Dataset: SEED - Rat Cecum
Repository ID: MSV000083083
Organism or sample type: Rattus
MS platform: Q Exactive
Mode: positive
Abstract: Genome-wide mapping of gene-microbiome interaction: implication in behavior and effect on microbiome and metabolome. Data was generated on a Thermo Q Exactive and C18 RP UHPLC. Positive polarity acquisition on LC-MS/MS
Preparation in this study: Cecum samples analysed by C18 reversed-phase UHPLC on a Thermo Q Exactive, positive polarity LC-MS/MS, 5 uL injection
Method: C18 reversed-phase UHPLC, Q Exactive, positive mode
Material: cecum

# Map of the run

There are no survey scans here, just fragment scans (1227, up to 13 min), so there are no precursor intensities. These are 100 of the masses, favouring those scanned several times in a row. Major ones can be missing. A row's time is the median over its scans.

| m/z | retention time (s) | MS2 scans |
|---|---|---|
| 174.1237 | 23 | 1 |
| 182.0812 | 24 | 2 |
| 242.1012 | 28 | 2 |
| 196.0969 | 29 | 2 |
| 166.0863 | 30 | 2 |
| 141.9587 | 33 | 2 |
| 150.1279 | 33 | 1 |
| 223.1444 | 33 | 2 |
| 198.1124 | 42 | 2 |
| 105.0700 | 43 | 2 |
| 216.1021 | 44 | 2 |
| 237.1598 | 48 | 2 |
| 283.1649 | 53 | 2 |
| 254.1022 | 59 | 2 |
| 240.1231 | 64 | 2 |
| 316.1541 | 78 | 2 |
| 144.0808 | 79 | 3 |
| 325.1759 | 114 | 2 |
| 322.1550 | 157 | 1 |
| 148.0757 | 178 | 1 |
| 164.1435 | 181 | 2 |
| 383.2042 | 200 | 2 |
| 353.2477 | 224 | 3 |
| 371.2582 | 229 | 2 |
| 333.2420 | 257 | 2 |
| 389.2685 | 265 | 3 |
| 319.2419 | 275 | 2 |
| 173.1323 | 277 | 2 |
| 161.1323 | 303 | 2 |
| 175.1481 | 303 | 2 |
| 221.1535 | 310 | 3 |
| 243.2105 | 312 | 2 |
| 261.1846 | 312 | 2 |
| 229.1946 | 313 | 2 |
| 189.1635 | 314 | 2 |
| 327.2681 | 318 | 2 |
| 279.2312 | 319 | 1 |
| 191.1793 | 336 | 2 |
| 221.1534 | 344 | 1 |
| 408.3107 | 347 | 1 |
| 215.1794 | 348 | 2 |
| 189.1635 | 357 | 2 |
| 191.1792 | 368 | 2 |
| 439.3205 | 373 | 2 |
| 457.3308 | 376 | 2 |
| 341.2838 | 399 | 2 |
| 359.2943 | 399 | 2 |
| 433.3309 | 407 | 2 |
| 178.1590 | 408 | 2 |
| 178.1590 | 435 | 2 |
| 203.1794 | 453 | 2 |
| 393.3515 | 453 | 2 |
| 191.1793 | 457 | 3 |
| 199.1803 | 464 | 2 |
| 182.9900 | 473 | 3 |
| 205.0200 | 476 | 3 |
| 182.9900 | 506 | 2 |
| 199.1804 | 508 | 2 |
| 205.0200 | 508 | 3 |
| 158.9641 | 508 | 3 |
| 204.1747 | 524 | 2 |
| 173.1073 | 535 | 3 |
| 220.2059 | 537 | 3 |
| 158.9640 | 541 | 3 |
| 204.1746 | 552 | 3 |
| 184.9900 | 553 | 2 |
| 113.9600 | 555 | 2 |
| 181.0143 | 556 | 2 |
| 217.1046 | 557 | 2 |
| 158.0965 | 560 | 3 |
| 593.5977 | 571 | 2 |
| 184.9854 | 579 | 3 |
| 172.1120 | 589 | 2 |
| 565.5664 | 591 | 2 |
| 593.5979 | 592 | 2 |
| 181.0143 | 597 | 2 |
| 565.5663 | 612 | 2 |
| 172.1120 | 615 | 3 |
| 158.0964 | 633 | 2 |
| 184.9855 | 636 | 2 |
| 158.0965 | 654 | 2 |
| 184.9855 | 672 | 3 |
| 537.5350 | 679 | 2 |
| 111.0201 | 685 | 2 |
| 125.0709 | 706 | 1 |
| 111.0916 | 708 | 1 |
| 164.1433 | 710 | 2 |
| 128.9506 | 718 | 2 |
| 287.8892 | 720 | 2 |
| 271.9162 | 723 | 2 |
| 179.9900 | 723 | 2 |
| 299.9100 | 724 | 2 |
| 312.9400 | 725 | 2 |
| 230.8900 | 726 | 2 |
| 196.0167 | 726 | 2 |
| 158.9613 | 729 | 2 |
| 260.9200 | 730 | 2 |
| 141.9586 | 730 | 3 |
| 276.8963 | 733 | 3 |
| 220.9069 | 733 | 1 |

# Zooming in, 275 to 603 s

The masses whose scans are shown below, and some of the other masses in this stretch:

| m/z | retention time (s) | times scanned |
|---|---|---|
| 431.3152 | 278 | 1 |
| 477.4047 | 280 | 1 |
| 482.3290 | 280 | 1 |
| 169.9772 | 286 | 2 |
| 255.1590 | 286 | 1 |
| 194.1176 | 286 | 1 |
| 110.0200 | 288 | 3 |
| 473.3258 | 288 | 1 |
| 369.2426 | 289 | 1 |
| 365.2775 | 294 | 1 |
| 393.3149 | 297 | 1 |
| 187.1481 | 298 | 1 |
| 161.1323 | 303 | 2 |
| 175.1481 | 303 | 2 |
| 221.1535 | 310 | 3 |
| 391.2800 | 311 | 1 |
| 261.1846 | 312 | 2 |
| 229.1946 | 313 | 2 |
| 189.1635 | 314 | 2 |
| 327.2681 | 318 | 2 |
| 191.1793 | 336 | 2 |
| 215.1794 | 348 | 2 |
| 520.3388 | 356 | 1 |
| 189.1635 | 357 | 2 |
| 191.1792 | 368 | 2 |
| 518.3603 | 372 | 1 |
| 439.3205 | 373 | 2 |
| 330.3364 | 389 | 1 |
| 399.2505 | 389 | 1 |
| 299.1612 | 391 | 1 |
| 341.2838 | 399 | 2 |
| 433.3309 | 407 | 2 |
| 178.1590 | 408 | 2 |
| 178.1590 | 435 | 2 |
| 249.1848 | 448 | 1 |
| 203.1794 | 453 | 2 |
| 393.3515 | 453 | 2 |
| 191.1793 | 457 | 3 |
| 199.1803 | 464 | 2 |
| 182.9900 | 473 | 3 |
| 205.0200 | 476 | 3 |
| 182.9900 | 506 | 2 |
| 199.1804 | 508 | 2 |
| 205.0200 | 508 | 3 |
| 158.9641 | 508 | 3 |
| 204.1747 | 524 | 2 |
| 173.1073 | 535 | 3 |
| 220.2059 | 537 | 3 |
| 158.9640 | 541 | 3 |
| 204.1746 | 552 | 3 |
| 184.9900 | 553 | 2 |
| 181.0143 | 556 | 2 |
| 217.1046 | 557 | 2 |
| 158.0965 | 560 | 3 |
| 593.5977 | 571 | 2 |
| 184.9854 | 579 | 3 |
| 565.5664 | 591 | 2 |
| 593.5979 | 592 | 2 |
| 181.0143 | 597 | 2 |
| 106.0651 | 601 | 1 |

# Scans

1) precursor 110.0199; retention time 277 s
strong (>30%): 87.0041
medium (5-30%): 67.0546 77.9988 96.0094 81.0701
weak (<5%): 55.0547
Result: Likely inorganic or metal-containing ion. A better scan would help confirm this.

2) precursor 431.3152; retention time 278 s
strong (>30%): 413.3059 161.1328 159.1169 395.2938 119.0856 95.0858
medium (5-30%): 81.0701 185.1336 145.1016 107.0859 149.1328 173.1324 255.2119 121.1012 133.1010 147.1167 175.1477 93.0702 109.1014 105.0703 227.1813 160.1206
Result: [M+H-2H2O]+ of C27H46O6; probably CC(CCCC(CO)C(=O)O)C1CCC2C3C(O)CC4CC(O)CCC4(C)C3CC(O)C12C or a near isomer.
Possible structures for C27H46O6 [M+H-2H2O]+ (probability): CC(CCCC(CO)C(=O)O)C1CCC2C3C(O)CC4CC(O)CCC4(C)C3CC(O)C12C (0.31); CC(CCC(O)C(C)C(=O)O)C1CCC2C3C(O)CC4CC(O)CCC4(C)C3CC(O)C12C (0.07); CC(CC(O)CC(C)C1CCC2C3C(O)CC4CC(O)CCC4(C)C3CC(O)C12C)C(=O)O (0.04); something else (0.58)
Peak assignments: 81.0701 = C6H9+; 93.0702 = C7H9+; 95.0858 = C7H11+; 105.0703 = C8H9+; 107.0859 = C8H11+; 109.1014 = C8H13+; 119.0856 = C9H11+; 121.1012 = C9H13+; 133.1010 = C10H13+; 145.1016 = C11H13+; 147.1167 = C11H15+; 149.1328 = C11H17+; 159.1169 = C12H15+; 161.1328 = C12H17+; 173.1324 = C13H17+; 175.1477 = C13H19+; 395.2938 = C27H39O2+ (2 H2O lost); 413.3059 = C27H41O3+ (H2O lost)

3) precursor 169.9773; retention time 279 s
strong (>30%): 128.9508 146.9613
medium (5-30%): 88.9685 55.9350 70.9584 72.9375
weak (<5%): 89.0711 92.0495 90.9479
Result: Likely inorganic or metal-containing ion.

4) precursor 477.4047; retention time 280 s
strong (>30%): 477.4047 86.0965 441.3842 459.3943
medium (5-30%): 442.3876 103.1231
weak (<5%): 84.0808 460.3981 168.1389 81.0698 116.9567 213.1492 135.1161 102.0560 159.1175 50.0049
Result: Ion C29H53N2O3+, likely [M+H]+ of C29H52N2O3; structure open. Class: Steroids and steroid derivatives.
Possible structures for C29H52N2O3 [M+H]+ (probability): CC(CCC(=O)NCCCCCN)C1CCC2C3CC(O)C4CC(O)CCC4(C)C3CCC12C (in silico) (0.10); CC(CCC(=O)NCCCN(C)C)C1CCC2C3CCC4CC(O)CCC4(C)C3CC(O)C12C (0.05); something else (0.85)
Peak assignments: 81.0698 = C6H9+; 84.0808 = C5H10N+; 86.0965 = C5H12N+; 103.1231 = C5H15N2+; 135.1161 = C10H15+; 159.1175 = C12H15+; 168.1389 = C10H18NO+; 213.1492 = C12H21O3+; 441.3842 = C29H49N2O+ (2 H2O lost); 459.3943 = C29H51N2O2+ (H2O lost); 477.4047 = C29H53N2O3+ (precursor)

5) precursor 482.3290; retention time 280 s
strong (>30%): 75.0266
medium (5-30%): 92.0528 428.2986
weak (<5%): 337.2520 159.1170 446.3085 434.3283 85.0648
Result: [M+H]+ of C27H47NO4S; best candidate, uncertain: CSCCNC(=O)CCC(C)C1CCC2C3C(O)C(O)C4CC(O)CCC4(C)C3CCC12C. Class: Steroids and steroid derivatives.
Possible structures for C27H47NO4S [M+H]+ (probability): CSCCNC(=O)CCC(C)C1CCC2C3C(O)C(O)C4CC(O)CCC4(C)C3CCC12C (0.56); CSCCNC(=O)CCC(C)C1CCC2C3C(O)CC4CC(O)CCC4(C)C3CC(O)C12C (0.17); something else (0.27)
Peak assignments: 75.0266 = C3H7S+; 92.0528 = C3H10NS+; 159.1170 = C12H15+; 337.2520 = C24H33O+; 428.2986 = C27H42NOS+ (3 H2O lost)

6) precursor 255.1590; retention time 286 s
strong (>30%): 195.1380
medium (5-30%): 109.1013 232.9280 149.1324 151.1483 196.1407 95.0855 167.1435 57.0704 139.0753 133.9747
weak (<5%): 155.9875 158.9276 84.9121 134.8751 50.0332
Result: Ion C14H23O4+, likely [M+H]+ of C14H22O4; structure open.
Peak assignments: 57.0704 = C4H9+ (C10H14O4 lost); 95.0855 = C7H11+ (C7H12O4 lost); 109.1013 = C8H13+ (C6H10O4 lost); 139.0753 = C8H11O2+ (C6H12O2 lost); 149.1324 = C11H17+ (C3H6O4 lost); 151.1483 = C11H19+ (C3H4O4 lost); 167.1435 = C11H19O+ (C3H4O3 lost); 195.1380 = C12H19O2+ (C2H4O2 lost)

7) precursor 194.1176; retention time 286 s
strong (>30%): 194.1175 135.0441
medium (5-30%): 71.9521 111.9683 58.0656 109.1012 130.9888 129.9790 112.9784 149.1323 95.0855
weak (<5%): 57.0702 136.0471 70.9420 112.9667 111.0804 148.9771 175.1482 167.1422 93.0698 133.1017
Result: Ion C11H16NO2+, likely [M]+ of C11H16NO2; structure open.
Possible structures for C11H16NO2 [M]+ (probability): (4-carboxyphenyl)methyl-trimethylazanium, C[N+](C)(C)Cc1ccc(C(=O)O)cc1 (0.48); (3-carboxyphenyl)methyl-trimethylazanium, C[N+](C)(C)Cc1cccc(C(=O)O)c1 (0.03); something else (0.49)
Peak assignments: 57.0702 = C4H9+ (C7H7NO2 lost); 58.0656 = C3H8N+ (C8H8O2 lost); 95.0855 = C7H11+ (C4H5NO2 lost); 109.1012 = C8H13+ (C3H3NO2 lost); 111.0804 = C7H11O+ (C4H5NO lost); 135.0441 = C8H7O2+ (C3H9N lost); 194.1175 = C11H16NO2+ (precursor)

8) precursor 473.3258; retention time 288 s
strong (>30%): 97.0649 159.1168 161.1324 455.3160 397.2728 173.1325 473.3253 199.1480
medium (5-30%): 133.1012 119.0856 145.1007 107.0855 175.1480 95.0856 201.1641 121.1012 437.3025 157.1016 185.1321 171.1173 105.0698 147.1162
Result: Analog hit: Asiatic Acid | CC1CCC2(C(=O)O)CCC3(C)C(=CCC4C5(C)CC(O)C(O)C(C)(CO)C5CCC43C)C2C1C | [M+H-H2O]+ | delta +1.9793 | +O -CH2. That gives C29H45O5+. The formula is firmer than the structure.
Peak assignments: 95.0856 = C7H11+; 97.0649 = C6H9O+; 105.0698 = C8H9+; 107.0855 = C8H11+; 119.0856 = C9H11+; 121.1012 = C9H13+; 133.1012 = C10H13+; 145.1007 = C11H13+; 147.1162 = C11H15+; 157.1016 = C12H13+; 159.1168 = C12H15+; 161.1324 = C12H17+; 171.1173 = C13H15+; 173.1325 = C13H17+; 175.1480 = C13H19+; 199.1480 = C15H19+; 201.1641 = C15H21+; 455.3160 = C29H43O4+ (H2O lost); 473.3253 = C29H45O5+ (precursor)

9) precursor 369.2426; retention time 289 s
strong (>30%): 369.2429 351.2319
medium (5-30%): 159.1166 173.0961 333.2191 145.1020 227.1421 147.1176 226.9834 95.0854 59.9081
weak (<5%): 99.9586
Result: Ion formula C24H33O3+; adduct and structure open. Class: Steroids and steroid derivatives.
Peak assignments: 95.0854 = C7H11+; 145.1020 = C11H13+; 147.1176 = C11H15+; 159.1166 = C12H15+; 173.0961 = C12H13O+ (C12H20O2 lost); 227.1421 = C16H19O+ (C8H14O2 lost); 351.2319 = C24H31O2+ (H2O lost); 369.2429 = C24H33O3+ (precursor)

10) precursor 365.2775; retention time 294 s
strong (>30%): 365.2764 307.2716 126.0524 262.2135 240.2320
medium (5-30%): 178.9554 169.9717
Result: [M+Na]+ of C19H38N2O3: Lauramidopropyl betaine, CCCCCCCCCCCC(=O)NCCC[N+](C)(C)CC(=O)[O-], or an isomer much like it. Class: Carboxylic acids and derivatives.
Peak assignments: 126.0524 = C4H9NNaO2+; 240.2320 = C15H30NO+ (C4H8NNaO2 lost); 262.2135 = C15H29NNaO+ (C4H9NO2 lost); 307.2716 = C17H36N2NaO+ (C2H2O2 lost); 365.2764 = C19H38N2NaO3+ (precursor)

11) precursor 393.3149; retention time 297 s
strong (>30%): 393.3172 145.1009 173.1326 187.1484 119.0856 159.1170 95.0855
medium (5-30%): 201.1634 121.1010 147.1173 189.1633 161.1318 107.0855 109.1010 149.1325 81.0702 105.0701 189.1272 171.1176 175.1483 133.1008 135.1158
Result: Ion formula C28H41O+; adduct and structure open.
Peak assignments: 81.0702 = C6H9+; 95.0855 = C7H11+; 105.0701 = C8H9+; 107.0855 = C8H11+; 109.1010 = C8H13+; 119.0856 = C9H11+; 121.1010 = C9H13+; 133.1008 = C10H13+; 135.1158 = C10H15+; 145.1009 = C11H13+; 147.1173 = C11H15+; 149.1325 = C11H17+; 159.1170 = C12H15+; 161.1318 = C12H17+; 171.1176 = C13H15+; 173.1326 = C13H17+; 175.1483 = C13H19+; 187.1484 = C14H19+; 189.1272 = C13H17O+; 189.1633 = C14H21+; 201.1634 = C15H21+ (C13H20O lost); 393.3172 = C28H41O+ (precursor)

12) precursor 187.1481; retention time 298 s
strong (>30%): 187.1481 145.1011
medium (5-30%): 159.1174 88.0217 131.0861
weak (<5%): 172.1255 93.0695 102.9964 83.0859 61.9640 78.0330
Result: Ion formula C14H19+; adduct and structure open.
Peak assignments: 83.0859 = C6H11+ (C8H8 lost); 93.0695 = C7H9+ (C7H10 lost); 131.0861 = C10H11+ (C4H8 lost); 145.1011 = C11H13+ (C3H6 lost); 159.1174 = C12H15+ (C2H4 lost); 187.1481 = C14H19+ (precursor)

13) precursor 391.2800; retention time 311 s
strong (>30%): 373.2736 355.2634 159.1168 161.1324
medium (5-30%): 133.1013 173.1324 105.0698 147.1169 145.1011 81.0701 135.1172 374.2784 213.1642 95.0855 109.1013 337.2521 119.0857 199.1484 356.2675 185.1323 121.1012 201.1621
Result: Small ions: 173.1324 C13H17+, 161.1324 C12H17+, 159.1168 C12H15+, 147.1169 C11H15+, 145.1011 C11H13+, 135.1172 C10H15+, 133.1013 C10H13+, 121.1012 C9H13+, 119.0857 C9H11+, 109.1013 C8H13+, 105.0698 C8H9+, 95.0855 C7H11+, 81.0701 C6H9+.

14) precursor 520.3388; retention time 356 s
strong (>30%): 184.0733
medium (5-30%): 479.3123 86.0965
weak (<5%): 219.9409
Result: Ion C26H51NO7P+, likely [M+H]+ of C26H50NO7P; structure open. Class: Glycerophospholipids.
Peak assignments: 86.0965 = C5H12N+; 184.0733 = C5H15NO4P+; 479.3123 = C24H48O7P+ (C2H3N lost)

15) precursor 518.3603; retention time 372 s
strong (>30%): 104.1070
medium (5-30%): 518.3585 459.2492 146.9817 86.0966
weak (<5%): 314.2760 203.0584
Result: Likely the lipid LPC 19:1 (C27H54NO7P, [M+H-H2O]+).
Peak assignments: 86.0966 = C5H12N+; 104.1070 = C5H14NO+; 518.3585 = C27H53NO6P+ (precursor)

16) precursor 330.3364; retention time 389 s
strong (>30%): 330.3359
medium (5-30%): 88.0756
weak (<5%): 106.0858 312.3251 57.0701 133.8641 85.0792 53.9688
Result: Ion formula C20H44NO2+; adduct and structure open.
Peak assignments: 57.0701 = C4H9+; 312.3251 = C20H42NO+ (H2O lost); 330.3359 = C20H44NO2+ (precursor)

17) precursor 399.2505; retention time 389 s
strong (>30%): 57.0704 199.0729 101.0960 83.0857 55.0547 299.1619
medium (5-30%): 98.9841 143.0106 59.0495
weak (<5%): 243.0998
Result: Ion formula C18H40O7P+; adduct and structure open.
Peak assignments: 55.0547 = C4H7+; 57.0704 = C4H9+; 59.0495 = C3H7O+; 83.0857 = C6H11+; 98.9841 = H4O4P+; 101.0960 = C6H13O+; 143.0106 = C2H8O5P+; 199.0729 = C6H16O5P+; 243.0998 = C8H20O6P+ (C10H20O lost); 299.1619 = C12H28O6P+ (C6H12O lost)

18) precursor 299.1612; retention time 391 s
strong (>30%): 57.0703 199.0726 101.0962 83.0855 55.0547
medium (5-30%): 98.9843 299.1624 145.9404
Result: [M+H]+ of Bis(2-butoxyethyl) hydrogen phosphate (C12H27O6P); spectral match. CCCCOCCOP(=O)(O)OCCOCCCC.
Peak assignments: 55.0547 = C4H7+; 57.0703 = C4H9+ (piece *CCCC); 83.0855 = C6H11+; 98.9843 = H4O4P+; 101.0962 = C6H13O+ (piece *CCOCCCC); 199.0726 = C6H16O5P+ (piece *OP(=O)(O)OCCOCCCC); 299.1624 = C12H28O6P+ (precursor)

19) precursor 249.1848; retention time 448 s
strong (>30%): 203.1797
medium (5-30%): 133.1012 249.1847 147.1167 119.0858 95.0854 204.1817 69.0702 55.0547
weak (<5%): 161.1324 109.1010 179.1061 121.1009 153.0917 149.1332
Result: Ion C16H25O2+, likely [M+H]+ of C16H24O2; structure open.
Peak assignments: 55.0547 = C4H7+ (C12H18O2 lost); 69.0702 = C5H9+ (C11H16O2 lost); 95.0854 = C7H11+ (C9H14O2 lost); 109.1010 = C8H13+ (C8H12O2 lost); 119.0858 = C9H11+ (C7H14O2 lost); 121.1009 = C9H13+ (C7H12O2 lost); 133.1012 = C10H13+ (C6H12O2 lost); 147.1167 = C11H15+ (C5H10O2 lost); 161.1324 = C12H17+ (C4H8O2 lost); 179.1061 = C11H15O2+ (C5H10 lost); 203.1797 = C15H23+ (CH2O2 lost); 249.1847 = C16H25O2+ (precursor)

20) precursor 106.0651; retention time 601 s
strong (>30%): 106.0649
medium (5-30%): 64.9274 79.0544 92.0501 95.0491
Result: Ion formula C7H8N+; adduct and structure open.

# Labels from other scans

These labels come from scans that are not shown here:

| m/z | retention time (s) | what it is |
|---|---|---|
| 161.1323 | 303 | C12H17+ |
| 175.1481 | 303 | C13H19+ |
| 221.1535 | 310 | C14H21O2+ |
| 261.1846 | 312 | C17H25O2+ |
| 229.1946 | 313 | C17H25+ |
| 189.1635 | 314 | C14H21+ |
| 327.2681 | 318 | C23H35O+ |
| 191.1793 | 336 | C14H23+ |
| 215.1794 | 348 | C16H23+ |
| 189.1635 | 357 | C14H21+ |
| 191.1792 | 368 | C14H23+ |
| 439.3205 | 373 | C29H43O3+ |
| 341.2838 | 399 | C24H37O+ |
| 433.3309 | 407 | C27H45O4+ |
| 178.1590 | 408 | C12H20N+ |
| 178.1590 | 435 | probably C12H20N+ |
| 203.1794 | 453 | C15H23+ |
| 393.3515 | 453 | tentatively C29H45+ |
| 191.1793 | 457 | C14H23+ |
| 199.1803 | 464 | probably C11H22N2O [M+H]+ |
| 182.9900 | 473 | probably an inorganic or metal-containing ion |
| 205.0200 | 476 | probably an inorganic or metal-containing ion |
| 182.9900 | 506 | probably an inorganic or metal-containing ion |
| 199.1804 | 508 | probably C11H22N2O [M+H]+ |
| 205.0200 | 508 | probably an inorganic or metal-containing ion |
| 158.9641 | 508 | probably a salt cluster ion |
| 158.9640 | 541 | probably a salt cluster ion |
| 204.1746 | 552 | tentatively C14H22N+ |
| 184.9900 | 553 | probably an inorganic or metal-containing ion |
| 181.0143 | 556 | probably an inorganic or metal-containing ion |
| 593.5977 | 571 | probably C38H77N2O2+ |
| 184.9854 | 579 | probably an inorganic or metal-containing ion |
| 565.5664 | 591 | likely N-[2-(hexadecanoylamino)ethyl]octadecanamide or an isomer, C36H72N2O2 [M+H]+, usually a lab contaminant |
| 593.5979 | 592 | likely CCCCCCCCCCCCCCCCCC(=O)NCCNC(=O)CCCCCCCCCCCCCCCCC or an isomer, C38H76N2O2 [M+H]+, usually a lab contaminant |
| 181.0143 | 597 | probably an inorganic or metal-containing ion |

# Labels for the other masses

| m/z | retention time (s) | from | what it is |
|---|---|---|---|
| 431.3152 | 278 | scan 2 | likely CC(CCCC(CO)C(=O)O)C1CCC2C3C(O)CC4CC(O)CCC4(C)C3CC(O)C12C or an isomer, C27H46O6 [M+H-2H2O]+ |
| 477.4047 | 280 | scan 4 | probably C29H52N2O3 [M+H]+ |
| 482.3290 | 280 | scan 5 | tentatively CSCCNC(=O)CCC(C)C1CCC2C3C(O)C(O)C4CC(O)CCC4(C)C3CCC12C, C27H47NO4S [M+H]+ |
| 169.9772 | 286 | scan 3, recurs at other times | probably an inorganic or metal-containing ion (perhaps background, or a peak's tail) |
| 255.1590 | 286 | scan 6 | probably C14H22O4 [M+H]+ |
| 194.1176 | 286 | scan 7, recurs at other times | probably C11H16NO2 [M]+ (perhaps background, or a peak's tail) |
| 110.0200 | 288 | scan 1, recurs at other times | probably an inorganic or metal-containing ion (perhaps background, or a peak's tail) |
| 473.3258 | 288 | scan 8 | C29H45O5+ |
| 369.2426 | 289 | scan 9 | C24H33O3+ |
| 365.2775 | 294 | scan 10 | Lauramidopropyl betaine or an isomer, C19H38N2O3 [M+Na]+, usually a lab contaminant |
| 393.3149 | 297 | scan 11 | C28H41O+ |
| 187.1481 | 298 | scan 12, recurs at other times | C14H19+ (perhaps background, or a peak's tail) |
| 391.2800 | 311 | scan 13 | unlabelled |
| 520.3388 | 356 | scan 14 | probably C26H50NO7P [M+H]+ |
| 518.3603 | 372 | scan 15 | likely LPC 19:1, C27H54NO7P [M+H-H2O]+ |
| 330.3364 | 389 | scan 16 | C20H44NO2+ |
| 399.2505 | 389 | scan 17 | C18H40O7P+ |
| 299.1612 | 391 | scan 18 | putatively Bis(2-butoxyethyl) hydrogen phosphate, C12H27O6P [M+H]+, usually a lab contaminant |
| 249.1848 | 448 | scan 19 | probably C16H24O2 [M+H]+ |
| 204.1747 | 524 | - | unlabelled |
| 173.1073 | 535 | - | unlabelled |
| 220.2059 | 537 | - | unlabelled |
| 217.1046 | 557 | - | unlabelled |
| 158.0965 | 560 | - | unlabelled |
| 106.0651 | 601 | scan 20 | probably C7H8N+ |